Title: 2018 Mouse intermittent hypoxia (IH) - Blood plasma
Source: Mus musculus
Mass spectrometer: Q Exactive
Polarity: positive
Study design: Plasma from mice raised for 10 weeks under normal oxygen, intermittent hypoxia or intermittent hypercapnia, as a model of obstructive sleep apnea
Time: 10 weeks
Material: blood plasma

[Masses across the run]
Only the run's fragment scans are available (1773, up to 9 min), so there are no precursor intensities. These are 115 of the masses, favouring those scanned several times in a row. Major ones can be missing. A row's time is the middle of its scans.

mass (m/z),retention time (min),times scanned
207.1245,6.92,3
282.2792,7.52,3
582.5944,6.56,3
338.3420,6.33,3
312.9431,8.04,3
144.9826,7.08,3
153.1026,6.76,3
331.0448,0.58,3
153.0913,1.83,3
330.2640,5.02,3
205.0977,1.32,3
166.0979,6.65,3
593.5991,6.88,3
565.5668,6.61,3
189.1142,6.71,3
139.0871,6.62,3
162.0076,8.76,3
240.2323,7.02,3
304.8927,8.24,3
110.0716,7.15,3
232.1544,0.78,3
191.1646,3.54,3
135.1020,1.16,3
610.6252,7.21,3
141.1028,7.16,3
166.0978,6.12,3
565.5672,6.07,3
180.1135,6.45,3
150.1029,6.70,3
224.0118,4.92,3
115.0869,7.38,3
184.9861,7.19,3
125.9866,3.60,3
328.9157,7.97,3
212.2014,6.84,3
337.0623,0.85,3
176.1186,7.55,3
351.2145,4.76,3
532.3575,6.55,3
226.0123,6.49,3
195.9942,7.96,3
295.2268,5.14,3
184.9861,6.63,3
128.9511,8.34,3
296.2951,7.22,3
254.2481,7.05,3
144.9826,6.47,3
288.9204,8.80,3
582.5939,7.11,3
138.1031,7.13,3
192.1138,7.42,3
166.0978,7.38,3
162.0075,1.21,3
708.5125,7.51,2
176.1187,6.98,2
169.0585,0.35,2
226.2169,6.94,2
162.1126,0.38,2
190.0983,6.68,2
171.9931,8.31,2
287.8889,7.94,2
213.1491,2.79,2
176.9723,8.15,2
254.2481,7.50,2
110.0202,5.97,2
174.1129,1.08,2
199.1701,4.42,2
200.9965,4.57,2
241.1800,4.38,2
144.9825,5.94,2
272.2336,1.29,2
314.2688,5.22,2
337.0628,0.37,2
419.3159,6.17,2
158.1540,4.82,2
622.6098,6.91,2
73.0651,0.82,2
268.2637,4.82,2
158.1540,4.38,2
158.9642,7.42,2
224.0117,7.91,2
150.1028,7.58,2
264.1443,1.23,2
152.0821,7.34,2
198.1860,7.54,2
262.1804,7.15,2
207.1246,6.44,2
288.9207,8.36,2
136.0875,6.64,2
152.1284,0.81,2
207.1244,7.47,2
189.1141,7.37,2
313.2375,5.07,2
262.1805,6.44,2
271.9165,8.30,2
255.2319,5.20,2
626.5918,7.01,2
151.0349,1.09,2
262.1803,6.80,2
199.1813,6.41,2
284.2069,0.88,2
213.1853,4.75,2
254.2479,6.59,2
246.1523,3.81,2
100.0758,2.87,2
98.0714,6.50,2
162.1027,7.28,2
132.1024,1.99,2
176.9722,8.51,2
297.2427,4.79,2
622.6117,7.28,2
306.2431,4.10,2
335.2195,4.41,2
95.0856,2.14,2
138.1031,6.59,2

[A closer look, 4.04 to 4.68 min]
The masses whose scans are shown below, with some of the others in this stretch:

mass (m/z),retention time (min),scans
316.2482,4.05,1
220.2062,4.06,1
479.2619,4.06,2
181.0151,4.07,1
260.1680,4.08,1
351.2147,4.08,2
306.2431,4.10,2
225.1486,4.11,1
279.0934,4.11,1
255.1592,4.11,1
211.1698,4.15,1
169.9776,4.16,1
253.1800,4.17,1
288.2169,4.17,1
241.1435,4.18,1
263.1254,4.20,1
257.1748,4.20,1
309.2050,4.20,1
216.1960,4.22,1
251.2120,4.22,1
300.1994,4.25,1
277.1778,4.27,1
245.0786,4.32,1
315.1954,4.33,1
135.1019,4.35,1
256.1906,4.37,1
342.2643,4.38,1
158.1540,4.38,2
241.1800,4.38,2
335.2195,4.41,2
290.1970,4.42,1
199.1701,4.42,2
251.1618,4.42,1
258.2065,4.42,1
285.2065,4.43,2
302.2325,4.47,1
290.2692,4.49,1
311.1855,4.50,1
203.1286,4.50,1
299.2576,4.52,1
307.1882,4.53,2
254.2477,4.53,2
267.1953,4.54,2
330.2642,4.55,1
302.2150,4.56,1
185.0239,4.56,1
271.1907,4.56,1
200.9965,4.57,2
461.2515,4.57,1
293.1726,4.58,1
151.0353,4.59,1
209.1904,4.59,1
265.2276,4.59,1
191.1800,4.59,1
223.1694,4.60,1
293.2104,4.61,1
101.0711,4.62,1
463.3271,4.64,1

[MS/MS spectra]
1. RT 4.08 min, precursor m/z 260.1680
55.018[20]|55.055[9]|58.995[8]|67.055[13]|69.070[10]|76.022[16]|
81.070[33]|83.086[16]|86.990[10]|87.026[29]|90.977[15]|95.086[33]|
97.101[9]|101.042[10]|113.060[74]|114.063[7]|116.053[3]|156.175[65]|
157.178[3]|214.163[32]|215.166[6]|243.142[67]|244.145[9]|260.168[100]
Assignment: C13H26NO2S+; most likely C13H25NO2S as [M+H]+. No structure assigned.
Fragment ions: 260.168: C13H26NO2S+ (precursor); 243.142: C13H23O2S+ loss of NH3; 214.163: C12H24NS+ loss of CH2O2; 156.175: C10H22N+ loss of C3H4O2S; 116.053: C5H10NS+ loss of C8H16O2; 113.060: C6H9O2+ loss of C7H17NS; 101.042: C5H9S+ loss of C8H17NO2; 97.101: C7H13+ loss of C6H13NO2S; 95.086: C7H11+ loss of C6H15NO2S; 87.026: C4H7S+ loss of C9H19NO2; 86.990: C3H3OS+ loss of C10H23NO; 83.086: C6H11+ loss of C7H15NO2S; 81.070: C6H9+ loss of C7H17NO2S; 76.022: C2H6NS+ loss of C11H20O2; 69.070: C5H9+ loss of C8H17NO2S; 67.055: C5H7+ loss of C8H19NO2S; 58.995: C2H3S+; 55.055: C4H7+; 55.018: C3H3O+
Possible structures for C13H25NO2S [M+H]+ (probability): 2-nonyl-1,3-thiazolidine-4-carboxylic acid, CCCCCCCCCC1NC(C(=O)O)CS1: 0.43; not listed: 0.57

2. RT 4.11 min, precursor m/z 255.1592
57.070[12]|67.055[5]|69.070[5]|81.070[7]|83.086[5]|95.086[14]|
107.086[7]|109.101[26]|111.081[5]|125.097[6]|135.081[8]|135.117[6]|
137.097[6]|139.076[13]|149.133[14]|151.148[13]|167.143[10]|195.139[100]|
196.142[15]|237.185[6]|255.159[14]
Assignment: Ion formula C14H23O4+; adduct and structure open.
Fragment ions: 255.159: C14H23O4+ (precursor); 195.139: C12H19O2+ loss of C2H4O2; 167.143: C11H19O+ loss of C3H4O3; 151.148: C11H19+ loss of C3H4O4; 149.133: C11H17+ loss of C3H6O4; 139.076: C8H11O2+ loss of C6H12O2; 137.097: C9H13O+ loss of C5H10O3; 135.117: C10H15+ loss of C4H8O4; 135.081: C9H11O+ loss of C5H12O3; 125.097: C8H13O+ loss of C6H10O3; 111.081: C7H11O+ loss of C7H12O3; 109.101: C8H13+ loss of C6H10O4; 107.086: C8H11+ loss of C6H12O4; 95.086: C7H11+ loss of C7H12O4; 83.086: C6H11+ loss of C8H12O4; 81.070: C6H9+ loss of C8H14O4; 69.070: C5H9+ loss of C9H14O4; 67.055: C5H7+ loss of C9H16O4; 57.070: C4H9+ loss of C10H14O4

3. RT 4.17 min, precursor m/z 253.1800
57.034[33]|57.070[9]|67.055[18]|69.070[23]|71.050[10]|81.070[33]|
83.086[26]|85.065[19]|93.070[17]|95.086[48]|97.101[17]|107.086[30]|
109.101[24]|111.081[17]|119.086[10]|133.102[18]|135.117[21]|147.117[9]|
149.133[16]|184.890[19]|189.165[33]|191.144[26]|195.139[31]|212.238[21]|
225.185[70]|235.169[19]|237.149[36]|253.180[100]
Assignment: Ion formula C15H25O3+; adduct and structure open.
Fragment ions: 253.180: C15H25O3+ (precursor); 237.149: C14H21O3+ loss of CH4; 235.169: C15H23O2+ loss of H2O; 225.185: C14H25O2+ loss of CO; 195.139: C12H19O2+ loss of C3H6O; 191.144: C13H19O+ loss of C2H6O2; 189.165: C14H21+ loss of CH2O2 + H2O; 149.133: C11H17+ loss of C4H8O3; 147.117: C11H15+ loss of C4H10O3; 135.117: C10H15+ loss of C5H10O3; 133.102: C10H13+ loss of C5H12O3; 119.086: C9H11+ loss of C6H14O3; 111.081: C7H11O+ loss of C8H14O2; 109.101: C8H13+ loss of C7H12O3; 107.086: C8H11+ loss of C7H14O3; 97.101: C7H13+ loss of C8H12O3; 95.086: C7H11+ loss of C8H14O3; 93.070: C7H9+ loss of C8H16O3; 85.065: C5H9O+ loss of C10H16O2; 83.086: C6H11+ loss of C9H14O3; 81.070: C6H9+ loss of C9H16O3; 71.050: C4H7O+ loss of C11H18O2; 69.070: C5H9+ loss of C10H16O3; 67.055: C5H7+ loss of C10H18O3; 57.070: C4H9+ loss of C11H16O3; 57.034: C3H5O+ loss of C12H20O2

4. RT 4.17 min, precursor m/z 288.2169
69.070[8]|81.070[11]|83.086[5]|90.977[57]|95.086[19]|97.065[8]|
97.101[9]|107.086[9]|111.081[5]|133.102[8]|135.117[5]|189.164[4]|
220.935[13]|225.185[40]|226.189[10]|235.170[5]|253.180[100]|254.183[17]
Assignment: C15H30NO4+; most likely C15H26O4 as [M+NH4]+. No structure assigned.
Fragment ions: 253.180: C15H25O3+ loss of H2O + NH3; 235.170: C15H23O2+ loss of 2 H2O + NH3; 225.185: C14H25O2+ loss of CH5NO2; 189.164: C14H21+; 135.117: C10H15+; 133.102: C10H13+; 111.081: C7H11O+ loss of C8H19NO3; 107.086: C8H11+; 97.101: C7H13+ loss of C8H17NO4; 97.065: C6H9O+ loss of C9H21NO3; 95.086: C7H11+ loss of C8H19NO4; 83.086: C6H11+; 81.070: C6H9+; 69.070: C5H9+
Possible structures for C15H26O4 [M+NH4]+ (probability): Ethylene brassylate, O=C1CCCCCCCCCCCC(=O)OCCO1: 0.17; 4-methyl-2-nonyl-5-oxooxolane-3-carboxylic acid, CCCCCCCCCC1OC(=O)C(C)C1C(=O)O: 0.11; 2-decyl-3-methylbut-2-enedioic acid, CCCCCCCCCCC(C(=O)O)=C(C)C(=O)O: 0.06; not listed: 0.66

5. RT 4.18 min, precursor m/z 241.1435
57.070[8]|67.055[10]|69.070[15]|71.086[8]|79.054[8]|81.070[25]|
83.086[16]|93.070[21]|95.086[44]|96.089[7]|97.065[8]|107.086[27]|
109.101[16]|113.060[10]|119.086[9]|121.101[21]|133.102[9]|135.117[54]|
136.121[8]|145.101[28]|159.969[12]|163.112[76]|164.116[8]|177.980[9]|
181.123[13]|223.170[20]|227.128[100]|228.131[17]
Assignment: C13H21O4+; most likely C13H20O4 as [M+H]+. No structure assigned.
Fragment ions: 227.128: C12H19O4+ loss of CH2; 181.123: C11H17O2+ loss of C2H4O2; 163.112: C11H15O+ loss of C2H6O3; 145.101: C11H13+; 135.117: C10H15+ loss of C3H6O4; 133.102: C10H13+ loss of C3H8O4; 121.101: C9H13+ loss of C4H8O4; 119.086: C9H11+ loss of C4H10O4; 113.060: C6H9O2+ loss of C7H12O2; 109.101: C8H13+ loss of C5H8O4; 107.086: C8H11+ loss of C5H10O4; 97.065: C6H9O+ loss of C7H12O3; 95.086: C7H11+ loss of C6H10O4; 93.070: C7H9+ loss of C6H12O4; 83.086: C6H11+ loss of C7H10O4; 81.070: C6H9+ loss of C7H12O4; 79.054: C6H7+ loss of C7H14O4; 71.086: C5H11+ loss of C8H10O4; 69.070: C5H9+ loss of C8H12O4; 67.055: C5H7+ loss of C8H14O4; 57.070: C4H9+ loss of C9H12O4

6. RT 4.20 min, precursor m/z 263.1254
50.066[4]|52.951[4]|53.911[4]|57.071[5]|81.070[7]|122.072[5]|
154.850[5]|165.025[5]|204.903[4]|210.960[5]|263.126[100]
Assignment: Appears at about the same time as scan 5, and together they fit one molecule, C13H20O4, as [M+H]+ there and [M+Na]+ here. The ion is then C13H20NaO4+.

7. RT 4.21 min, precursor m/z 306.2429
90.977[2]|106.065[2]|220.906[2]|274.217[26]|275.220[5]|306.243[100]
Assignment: Ion formula C19H32NO2+; adduct and structure open.
Fragment ions: 306.243: C19H32NO2+ (precursor); 274.217: C18H28NO+ loss of CH4O; 106.065: C7H8N+

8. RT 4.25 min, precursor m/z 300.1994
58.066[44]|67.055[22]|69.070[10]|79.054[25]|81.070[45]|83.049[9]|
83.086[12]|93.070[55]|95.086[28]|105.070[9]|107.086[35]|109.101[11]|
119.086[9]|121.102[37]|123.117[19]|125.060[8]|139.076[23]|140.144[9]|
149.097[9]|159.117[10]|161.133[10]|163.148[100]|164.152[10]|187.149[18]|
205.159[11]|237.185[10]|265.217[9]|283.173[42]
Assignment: Ion formula C16H30NO2S+; adduct and structure open.
Fragment ions: 283.173: C16H27O2S+ loss of NH3; 237.185: C15H25O2+ loss of CH5NS; 205.159: C14H21O+; 187.149: C14H19+; 163.148: C12H19+ loss of C4H11NO2S; 161.133: C12H17+; 159.117: C12H15+; 149.097: C10H13O+; 140.144: C9H18N+ loss of C7H12O2S; 139.076: C8H11O2+ loss of C8H19NS; 125.060: C7H9O2+ loss of C9H21NS; 123.117: C9H15+ loss of C7H15NO2S; 121.102: C9H13+ loss of C7H17NO2S; 119.086: C9H11+; 109.101: C8H13+ loss of C8H17NO2S; 107.086: C8H11+ loss of C8H19NO2S; 105.070: C8H9+; 95.086: C7H11+; 93.070: C7H9+; 83.086: C6H11+; 83.049: C5H7O+; 81.070: C6H9+; 79.054: C6H7+; 69.070: C5H9+; 67.055: C5H7+; 58.066: C3H8N+

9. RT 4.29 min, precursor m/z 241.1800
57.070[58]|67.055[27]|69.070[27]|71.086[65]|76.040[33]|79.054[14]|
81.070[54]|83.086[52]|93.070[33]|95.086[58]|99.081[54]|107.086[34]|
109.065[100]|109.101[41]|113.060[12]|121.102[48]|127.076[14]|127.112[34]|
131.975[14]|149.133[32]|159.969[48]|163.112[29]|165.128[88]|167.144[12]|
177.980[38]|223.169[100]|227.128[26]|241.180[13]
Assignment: C14H25O3+; most likely C14H24O3 as [M+H]+. No structure assigned.
Fragment ions: 241.180: C14H25O3+ (precursor); 223.169: C14H23O2+ loss of H2O; 167.144: C11H19O+ loss of C3H6O2; 165.128: C11H17O+ loss of C3H8O2; 163.112: C11H15O+; 149.133: C11H17+ loss of C3H8O3; 127.112: C8H15O+ loss of C6H10O2; 127.076: C7H11O2+ loss of C7H14O; 121.102: C9H13+ loss of C5H12O3; 113.060: C6H9O2+ loss of C8H16O; 109.101: C8H13+ loss of C6H12O3; 109.065: C7H9O+ loss of C7H16O2; 107.086: C8H11+ loss of C6H14O3; 99.081: C6H11O+ loss of C8H14O2; 95.086: C7H11+ loss of C7H14O3; 93.070: C7H9+ loss of C7H16O3; 83.086: C6H11+ loss of C8H14O3; 81.070: C6H9+ loss of C8H16O3; 79.054: C6H7+ loss of C8H18O3; 71.086: C5H11+ loss of C9H14O3; 69.070: C5H9+ loss of C9H16O3; 67.055: C5H7+ loss of C9H18O3; 57.070: C4H9+ loss of C10H16O3

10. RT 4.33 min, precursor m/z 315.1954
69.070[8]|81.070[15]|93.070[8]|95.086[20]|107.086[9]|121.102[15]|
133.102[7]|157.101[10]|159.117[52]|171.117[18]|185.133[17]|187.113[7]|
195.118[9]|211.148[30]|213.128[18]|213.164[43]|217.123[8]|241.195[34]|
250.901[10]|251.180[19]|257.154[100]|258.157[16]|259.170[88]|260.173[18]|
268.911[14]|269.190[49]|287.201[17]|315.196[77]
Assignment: Ion formula C20H27O3+; adduct and structure open.
Fragment ions: 315.196: C20H27O3+ (precursor); 287.201: C19H27O2+ loss of CO; 269.190: C19H25O+ loss of CH2O2; 259.170: C17H23O2+ loss of C3H4O; 257.154: C17H21O2+ loss of C3H6O; 251.180: C19H23+ loss of CH2O2 + H2O; 241.195: C18H25+ loss of C2H2O3; 217.123: C14H17O2+ loss of C6H10O; 213.164: C16H21+ loss of C4H6O3; 213.128: C15H17O+ loss of C5H10O2; 211.148: C16H19+ loss of C4H8O3; 195.118: C15H15+ loss of C5H12O3; 187.113: C13H15O+ loss of C7H12O2; 185.133: C14H17+ loss of C6H10O3; 171.117: C13H15+ loss of C7H12O3; 159.117: C12H15+ loss of C8H12O3; 157.101: C12H13+ loss of C8H14O3; 133.102: C10H13+ loss of C10H14O3; 121.102: C9H13+ loss of C11H14O3; 107.086: C8H11+; 95.086: C7H11+; 93.070: C7H9+; 81.070: C6H9+; 69.070: C5H9+

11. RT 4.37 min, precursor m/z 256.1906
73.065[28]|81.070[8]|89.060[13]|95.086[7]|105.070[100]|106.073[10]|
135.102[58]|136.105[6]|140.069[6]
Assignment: C14H26NO3+; most likely C14H22O3 as [M+NH4]+. No structure assigned.
Fragment ions: 135.102: C6H15O3+ loss of C8H11N; 105.070: C8H9+; 95.086: C7H11+ loss of C7H15NO3; 81.070: C6H9+ loss of C8H17NO3; 73.065: C4H9O+ loss of C10H17NO2
Possible structures for C14H22O3 [M+NH4]+ (probability): CCOCCOCCOC(C)c1ccccc1 (in silico): 0.15; not listed: 0.85

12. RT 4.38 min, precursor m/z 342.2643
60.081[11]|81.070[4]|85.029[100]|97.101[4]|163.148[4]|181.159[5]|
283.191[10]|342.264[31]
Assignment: Lipid: CAR 12:1 (C19H35NO4, [M+H]+).
Fragment ions: 342.264: C19H36NO4+ (precursor); 283.191: C16H27O4+ loss of C3H9N; 181.159: C12H21O+ loss of C7H15NO3; 163.148: C12H19+ loss of C7H17NO4; 97.101: C7H13+; 85.029: C4H5O2+; 81.070: C6H9+; 60.081: C3H10N+

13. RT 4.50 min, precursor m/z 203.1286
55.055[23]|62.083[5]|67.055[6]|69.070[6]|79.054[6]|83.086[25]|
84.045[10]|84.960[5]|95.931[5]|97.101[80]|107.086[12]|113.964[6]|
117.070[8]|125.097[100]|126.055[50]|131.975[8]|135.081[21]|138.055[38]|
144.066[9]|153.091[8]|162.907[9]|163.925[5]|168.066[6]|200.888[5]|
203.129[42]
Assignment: C10H19O4+; most likely C10H18O4 as [M+H]+. No structure assigned.
Fragment ions: 203.129: C10H19O4+ (precursor); 153.091: C9H13O2+; 135.081: C9H11O+; 125.097: C8H13O+ loss of C2H6O3; 117.070: C9H9+; 107.086: C8H11+; 97.101: C7H13+ loss of C3H6O4; 83.086: C6H11+ loss of C4H8O4; 79.054: C6H7+; 69.070: C5H9+ loss of C5H10O4; 67.055: C5H7+ loss of C5H12O4; 55.055: C4H7+ loss of C6H12O4

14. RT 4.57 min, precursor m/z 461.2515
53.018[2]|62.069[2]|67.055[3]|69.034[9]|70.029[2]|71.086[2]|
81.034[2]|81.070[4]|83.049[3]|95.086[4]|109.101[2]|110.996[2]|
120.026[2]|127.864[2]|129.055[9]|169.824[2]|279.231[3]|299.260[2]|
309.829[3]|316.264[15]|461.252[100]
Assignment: Tentative composition C24H38NaO7+. This scan alone may not settle the call.
Fragment ions: 461.252: C24H38NaO7+ (precursor); 299.260: C18H35O3+ loss of C6H3NaO4; 279.231: C18H31O2+ loss of C6H7NaO5; 129.055: C6H9O3+; 109.101: C8H13+; 95.086: C7H11+; 83.049: C5H7O+; 81.070: C6H9+; 81.034: C5H5O+; 71.086: C5H11+; 69.034: C4H5O+; 67.055: C5H7+

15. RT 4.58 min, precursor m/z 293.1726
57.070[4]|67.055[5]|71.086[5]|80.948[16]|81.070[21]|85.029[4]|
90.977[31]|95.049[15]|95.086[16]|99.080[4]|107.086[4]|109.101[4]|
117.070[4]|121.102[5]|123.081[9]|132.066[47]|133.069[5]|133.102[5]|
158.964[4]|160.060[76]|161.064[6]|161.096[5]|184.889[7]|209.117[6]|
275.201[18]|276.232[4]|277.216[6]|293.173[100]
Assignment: Ion formula C15H26NaO4+; adduct and structure open. Another ion of the same compound would help confirm this.

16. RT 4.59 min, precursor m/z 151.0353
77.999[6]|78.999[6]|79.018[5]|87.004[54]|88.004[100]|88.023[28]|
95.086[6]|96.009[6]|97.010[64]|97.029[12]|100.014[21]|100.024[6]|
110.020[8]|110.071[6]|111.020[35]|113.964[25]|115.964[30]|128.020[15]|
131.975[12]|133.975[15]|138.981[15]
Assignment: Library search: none. Formula: undetermined. Low-mass fragments fit 97.029 C5H5O2+.

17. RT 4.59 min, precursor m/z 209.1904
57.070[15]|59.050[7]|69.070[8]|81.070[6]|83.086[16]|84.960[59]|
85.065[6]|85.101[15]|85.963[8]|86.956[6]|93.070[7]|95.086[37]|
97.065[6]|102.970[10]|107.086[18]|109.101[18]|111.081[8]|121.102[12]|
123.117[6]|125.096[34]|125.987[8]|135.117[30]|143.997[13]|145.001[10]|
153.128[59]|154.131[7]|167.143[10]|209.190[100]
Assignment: Ion formula C14H25O+; adduct and structure open.
Fragment ions: 209.190: C14H25O+ (precursor); 167.143: C11H19O+ loss of C3H6; 153.128: C10H17O+ loss of C4H8; 135.117: C10H15+ loss of C4H10O; 125.096: C8H13O+ loss of C6H12; 123.117: C9H15+ loss of C5H10O; 121.102: C9H13+ loss of C5H12O; 111.081: C7H11O+ loss of C7H14; 109.101: C8H13+ loss of C6H12O; 107.086: C8H11+ loss of C6H14O; 97.065: C6H9O+ loss of C8H16; 95.086: C7H11+ loss of C7H14O; 93.070: C7H9+ loss of C7H16O; 85.101: C6H13+ loss of C8H12O; 85.065: C5H9O+ loss of C9H16; 83.086: C6H11+ loss of C8H14O; 81.070: C6H9+ loss of C8H16O; 69.070: C5H9+ loss of C9H16O; 59.050: C3H7O+ loss of C11H18; 57.070: C4H9+ loss of C10H16O

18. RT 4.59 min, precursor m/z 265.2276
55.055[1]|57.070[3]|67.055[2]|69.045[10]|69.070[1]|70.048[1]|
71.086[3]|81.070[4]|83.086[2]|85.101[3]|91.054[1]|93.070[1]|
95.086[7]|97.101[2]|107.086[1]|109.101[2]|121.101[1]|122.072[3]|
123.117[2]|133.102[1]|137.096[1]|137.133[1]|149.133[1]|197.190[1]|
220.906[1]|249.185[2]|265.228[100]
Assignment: C16H29N2O+; most likely C16H28N2O as [M+H]+. No structure assigned.
Fragment ions: 265.228: C16H29N2O+ (precursor); 197.190: C13H25O+ loss of C3H4N2; 149.133: C11H17+ loss of C5H12N2O; 137.133: C10H17+ loss of C6H12N2O; 137.096: C9H13O+ loss of C7H16N2; 133.102: C10H13+ loss of C6H16N2O; 123.117: C9H15+ loss of C7H14N2O; 121.101: C9H13+ loss of C7H16N2O; 109.101: C8H13+ loss of C8H16N2O; 107.086: C8H11+ loss of C8H18N2O; 97.101: C7H13+ loss of C9H16N2O; 95.086: C7H11+ loss of C9H18N2O; 93.070: C7H9+ loss of C9H20N2O; 91.054: C7H7+ loss of C9H22N2O; 85.101: C6H13+ loss of C10H16N2O; 83.086: C6H11+ loss of C10H18N2O; 81.070: C6H9+ loss of C10H20N2O; 71.086: C5H11+ loss of C11H18N2O; 69.070: C5H9+ loss of C11H20N2O; 69.045: C3H5N2+ loss of C13H24O; 67.055: C5H7+ loss of C11H22N2O; 57.070: C4H9+; 55.055: C4H7+
Possible structures for C16H28N2O [M+H]+ (probability): CCCCCCCCCCC(=O)CCn1ccnc1 (in silico): 0.09; 1-imidazol-1-yltridecan-1-one, CCCCCCCCCCCCC(=O)n1ccnc1: 0.09; not listed: 0.82

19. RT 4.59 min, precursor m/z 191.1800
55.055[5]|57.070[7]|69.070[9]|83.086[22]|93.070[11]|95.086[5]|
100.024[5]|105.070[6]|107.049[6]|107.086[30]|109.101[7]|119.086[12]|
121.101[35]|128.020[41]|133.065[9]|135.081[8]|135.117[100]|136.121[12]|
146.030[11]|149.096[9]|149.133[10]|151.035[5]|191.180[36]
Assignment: Tentative composition C14H23+.
Fragment ions: 191.180: C14H23+ (precursor); 149.133: C11H17+ loss of C3H6; 135.117: C10H15+ loss of C4H8; 121.101: C9H13+ loss of C5H10; 119.086: C9H11+ loss of C5H12; 109.101: C8H13+ loss of C6H10; 107.086: C8H11+ loss of C6H12; 105.070: C8H9+ loss of C6H14; 95.086: C7H11+ loss of C7H12; 93.070: C7H9+ loss of C7H14; 83.086: C6H11+ loss of C8H12; 69.070: C5H9+ loss of C9H14; 57.070: C4H9+ loss of C10H14; 55.055: C4H7+ loss of C10H16

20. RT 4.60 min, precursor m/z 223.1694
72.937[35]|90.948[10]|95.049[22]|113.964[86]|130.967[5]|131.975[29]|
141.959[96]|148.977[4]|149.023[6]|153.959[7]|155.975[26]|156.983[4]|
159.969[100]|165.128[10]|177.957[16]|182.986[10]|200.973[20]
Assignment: Tentative composition C14H23O2+. This scan alone may not settle the call. Some main peaks are unassigned, so the spectrum may be mixed.

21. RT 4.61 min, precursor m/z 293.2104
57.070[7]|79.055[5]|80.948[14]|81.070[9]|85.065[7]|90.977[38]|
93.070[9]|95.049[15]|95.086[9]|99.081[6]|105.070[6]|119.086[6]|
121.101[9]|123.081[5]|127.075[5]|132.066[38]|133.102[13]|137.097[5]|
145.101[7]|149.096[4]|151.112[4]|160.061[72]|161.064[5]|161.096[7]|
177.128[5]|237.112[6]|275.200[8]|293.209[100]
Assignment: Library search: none. Formula: undetermined. Mass differences fit H2O to 275.200. Low-mass fragments fit 149.096 C10H13O+, 145.101 C11H13+, 137.097 C9H13O+, 133.102 C10H13+, 127.075 C7H11O2+, 123.081 C8H11O+, 121.101 C9H13+, 119.086 C9H11+, 105.070 C8H9+, 99.081 C6H11O+, 95.086 C7H11+, 95.049 C6H7O+, 93.070 C7H9+, 85.065 C5H9O+, 81.070 C6H9+, 79.055 C6H7+, 57.070 C4H9+.

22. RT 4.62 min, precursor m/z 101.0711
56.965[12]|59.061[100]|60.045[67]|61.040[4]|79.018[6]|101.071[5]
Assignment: Tentative composition C4H9N2O+.
Fragment ions: 101.071: C4H9N2O+ (precursor); 60.045: C2H6NO+ loss of C2H3N; 59.061: C2H7N2+ loss of C2H2O

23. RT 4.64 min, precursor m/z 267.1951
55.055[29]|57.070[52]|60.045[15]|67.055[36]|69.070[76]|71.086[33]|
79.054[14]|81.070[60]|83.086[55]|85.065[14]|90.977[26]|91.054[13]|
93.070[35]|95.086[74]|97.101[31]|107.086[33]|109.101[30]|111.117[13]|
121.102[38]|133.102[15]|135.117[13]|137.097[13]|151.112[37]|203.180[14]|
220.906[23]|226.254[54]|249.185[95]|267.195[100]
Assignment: C16H27O3+; most likely C16H26O3 as [M+H]+. No structure assigned.
Fragment ions: 267.195: C16H27O3+ (precursor); 249.185: C16H25O2+ loss of H2O; 203.180: C15H23+ loss of CH2O2 + H2O; 151.112: C10H15O+ loss of C6H12O2; 137.097: C9H13O+ loss of C7H14O2; 135.117: C10H15+ loss of C6H12O3; 133.102: C10H13+ loss of C6H14O3; 121.102: C9H13+ loss of C7H14O3; 111.117: C8H15+ loss of C8H12O3; 109.101: C8H13+ loss of C8H14O3; 107.086: C8H11+ loss of C8H16O3; 97.101: C7H13+ loss of C9H14O3; 95.086: C7H11+ loss of C9H16O3; 93.070: C7H9+ loss of C9H18O3; 91.054: C7H7+ loss of C9H20O3; 85.065: C5H9O+ loss of C11H18O2; 83.086: C6H11+ loss of C10H16O3; 81.070: C6H9+ loss of C10H18O3; 79.054: C6H7+ loss of C10H20O3; 71.086: C5H11+ loss of C11H16O3; 69.070: C5H9+ loss of C11H18O3; 67.055: C5H7+; 57.070: C4H9+; 55.055: C4H7+

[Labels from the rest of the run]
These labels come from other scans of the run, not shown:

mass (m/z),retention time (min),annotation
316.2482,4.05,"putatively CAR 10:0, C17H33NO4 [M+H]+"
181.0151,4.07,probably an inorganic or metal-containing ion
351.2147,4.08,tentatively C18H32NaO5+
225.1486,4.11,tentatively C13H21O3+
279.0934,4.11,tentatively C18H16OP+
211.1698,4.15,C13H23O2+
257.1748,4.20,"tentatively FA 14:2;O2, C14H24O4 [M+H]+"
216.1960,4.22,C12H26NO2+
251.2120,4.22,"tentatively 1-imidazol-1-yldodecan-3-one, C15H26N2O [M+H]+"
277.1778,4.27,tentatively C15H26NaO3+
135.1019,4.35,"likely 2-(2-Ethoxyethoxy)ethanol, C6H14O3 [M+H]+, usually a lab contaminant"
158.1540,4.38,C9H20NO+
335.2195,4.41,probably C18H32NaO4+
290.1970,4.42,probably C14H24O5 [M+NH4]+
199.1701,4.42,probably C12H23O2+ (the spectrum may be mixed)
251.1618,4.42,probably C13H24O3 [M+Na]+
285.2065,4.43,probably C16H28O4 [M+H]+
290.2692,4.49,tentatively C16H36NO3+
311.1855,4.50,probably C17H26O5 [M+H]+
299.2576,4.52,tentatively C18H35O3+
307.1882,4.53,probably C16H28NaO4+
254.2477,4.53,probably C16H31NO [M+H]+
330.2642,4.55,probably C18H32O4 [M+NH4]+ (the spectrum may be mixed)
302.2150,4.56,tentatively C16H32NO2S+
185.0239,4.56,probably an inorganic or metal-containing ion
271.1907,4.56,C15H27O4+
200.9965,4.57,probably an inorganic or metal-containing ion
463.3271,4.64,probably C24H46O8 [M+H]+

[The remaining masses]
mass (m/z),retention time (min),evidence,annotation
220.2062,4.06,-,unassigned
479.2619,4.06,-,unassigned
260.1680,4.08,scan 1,probably C13H25NO2S [M+H]+
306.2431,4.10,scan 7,C19H32NO2+
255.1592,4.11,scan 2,C14H23O4+
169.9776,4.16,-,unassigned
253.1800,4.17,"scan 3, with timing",probably [M+H-H2O]+ of the molecule that gives 288.2169 (C15H26O4)
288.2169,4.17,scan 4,probably C15H26O4 [M+NH4]+
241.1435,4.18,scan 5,probably C13H20O4 [M+H]+
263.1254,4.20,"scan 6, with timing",probably [M+Na]+ of the molecule that gives 241.1435 (C13H20O4)
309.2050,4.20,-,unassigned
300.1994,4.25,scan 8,C16H30NO2S+
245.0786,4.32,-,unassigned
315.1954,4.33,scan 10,C20H27O3+
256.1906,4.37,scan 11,probably C14H22O3 [M+NH4]+
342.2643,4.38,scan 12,"CAR 12:1, C19H35NO4 [M+H]+"
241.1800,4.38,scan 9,probably C14H24O3 [M+H]+
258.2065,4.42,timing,probably [M+NH4]+ of the molecule that gives 241.1800 (C14H24O3)
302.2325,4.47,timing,probably [M+NH4]+ of the molecule that gives 285.2065 (C16H28O4)
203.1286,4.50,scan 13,probably C10H18O4 [M+H]+
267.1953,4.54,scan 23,probably C16H26O3 [M+H]+
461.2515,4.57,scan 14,tentatively C24H38NaO7+
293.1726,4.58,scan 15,probably C15H26NaO4+
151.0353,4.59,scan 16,unassigned
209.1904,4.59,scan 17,C14H25O+
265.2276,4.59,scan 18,probably C16H28N2O [M+H]+
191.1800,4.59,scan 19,tentatively C14H23+
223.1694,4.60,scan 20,tentatively C14H23O2+ (the spectrum may be mixed)
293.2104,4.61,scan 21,unassigned
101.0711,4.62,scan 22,tentatively C4H9N2O+

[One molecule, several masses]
- At 4.17 min, 2 masses probably come from one molecule, C15H26O4: 288.2169 [M+NH4]+ and 253.1800 [M+H-H2O]+.
- At 4.18 min, 2 masses probably come from one molecule, C13H20O4: 241.1435 [M+H]+ and 263.1254 [M+Na]+.
- At 4.38 min, 2 masses probably come from one molecule, C14H24O3: 241.1800 [M+H]+ and 258.2065 [M+NH4]+.
- At 4.43 min, 2 masses probably come from one molecule, C16H28O4: 285.2065 [M+H]+ and 302.2325 [M+NH4]+.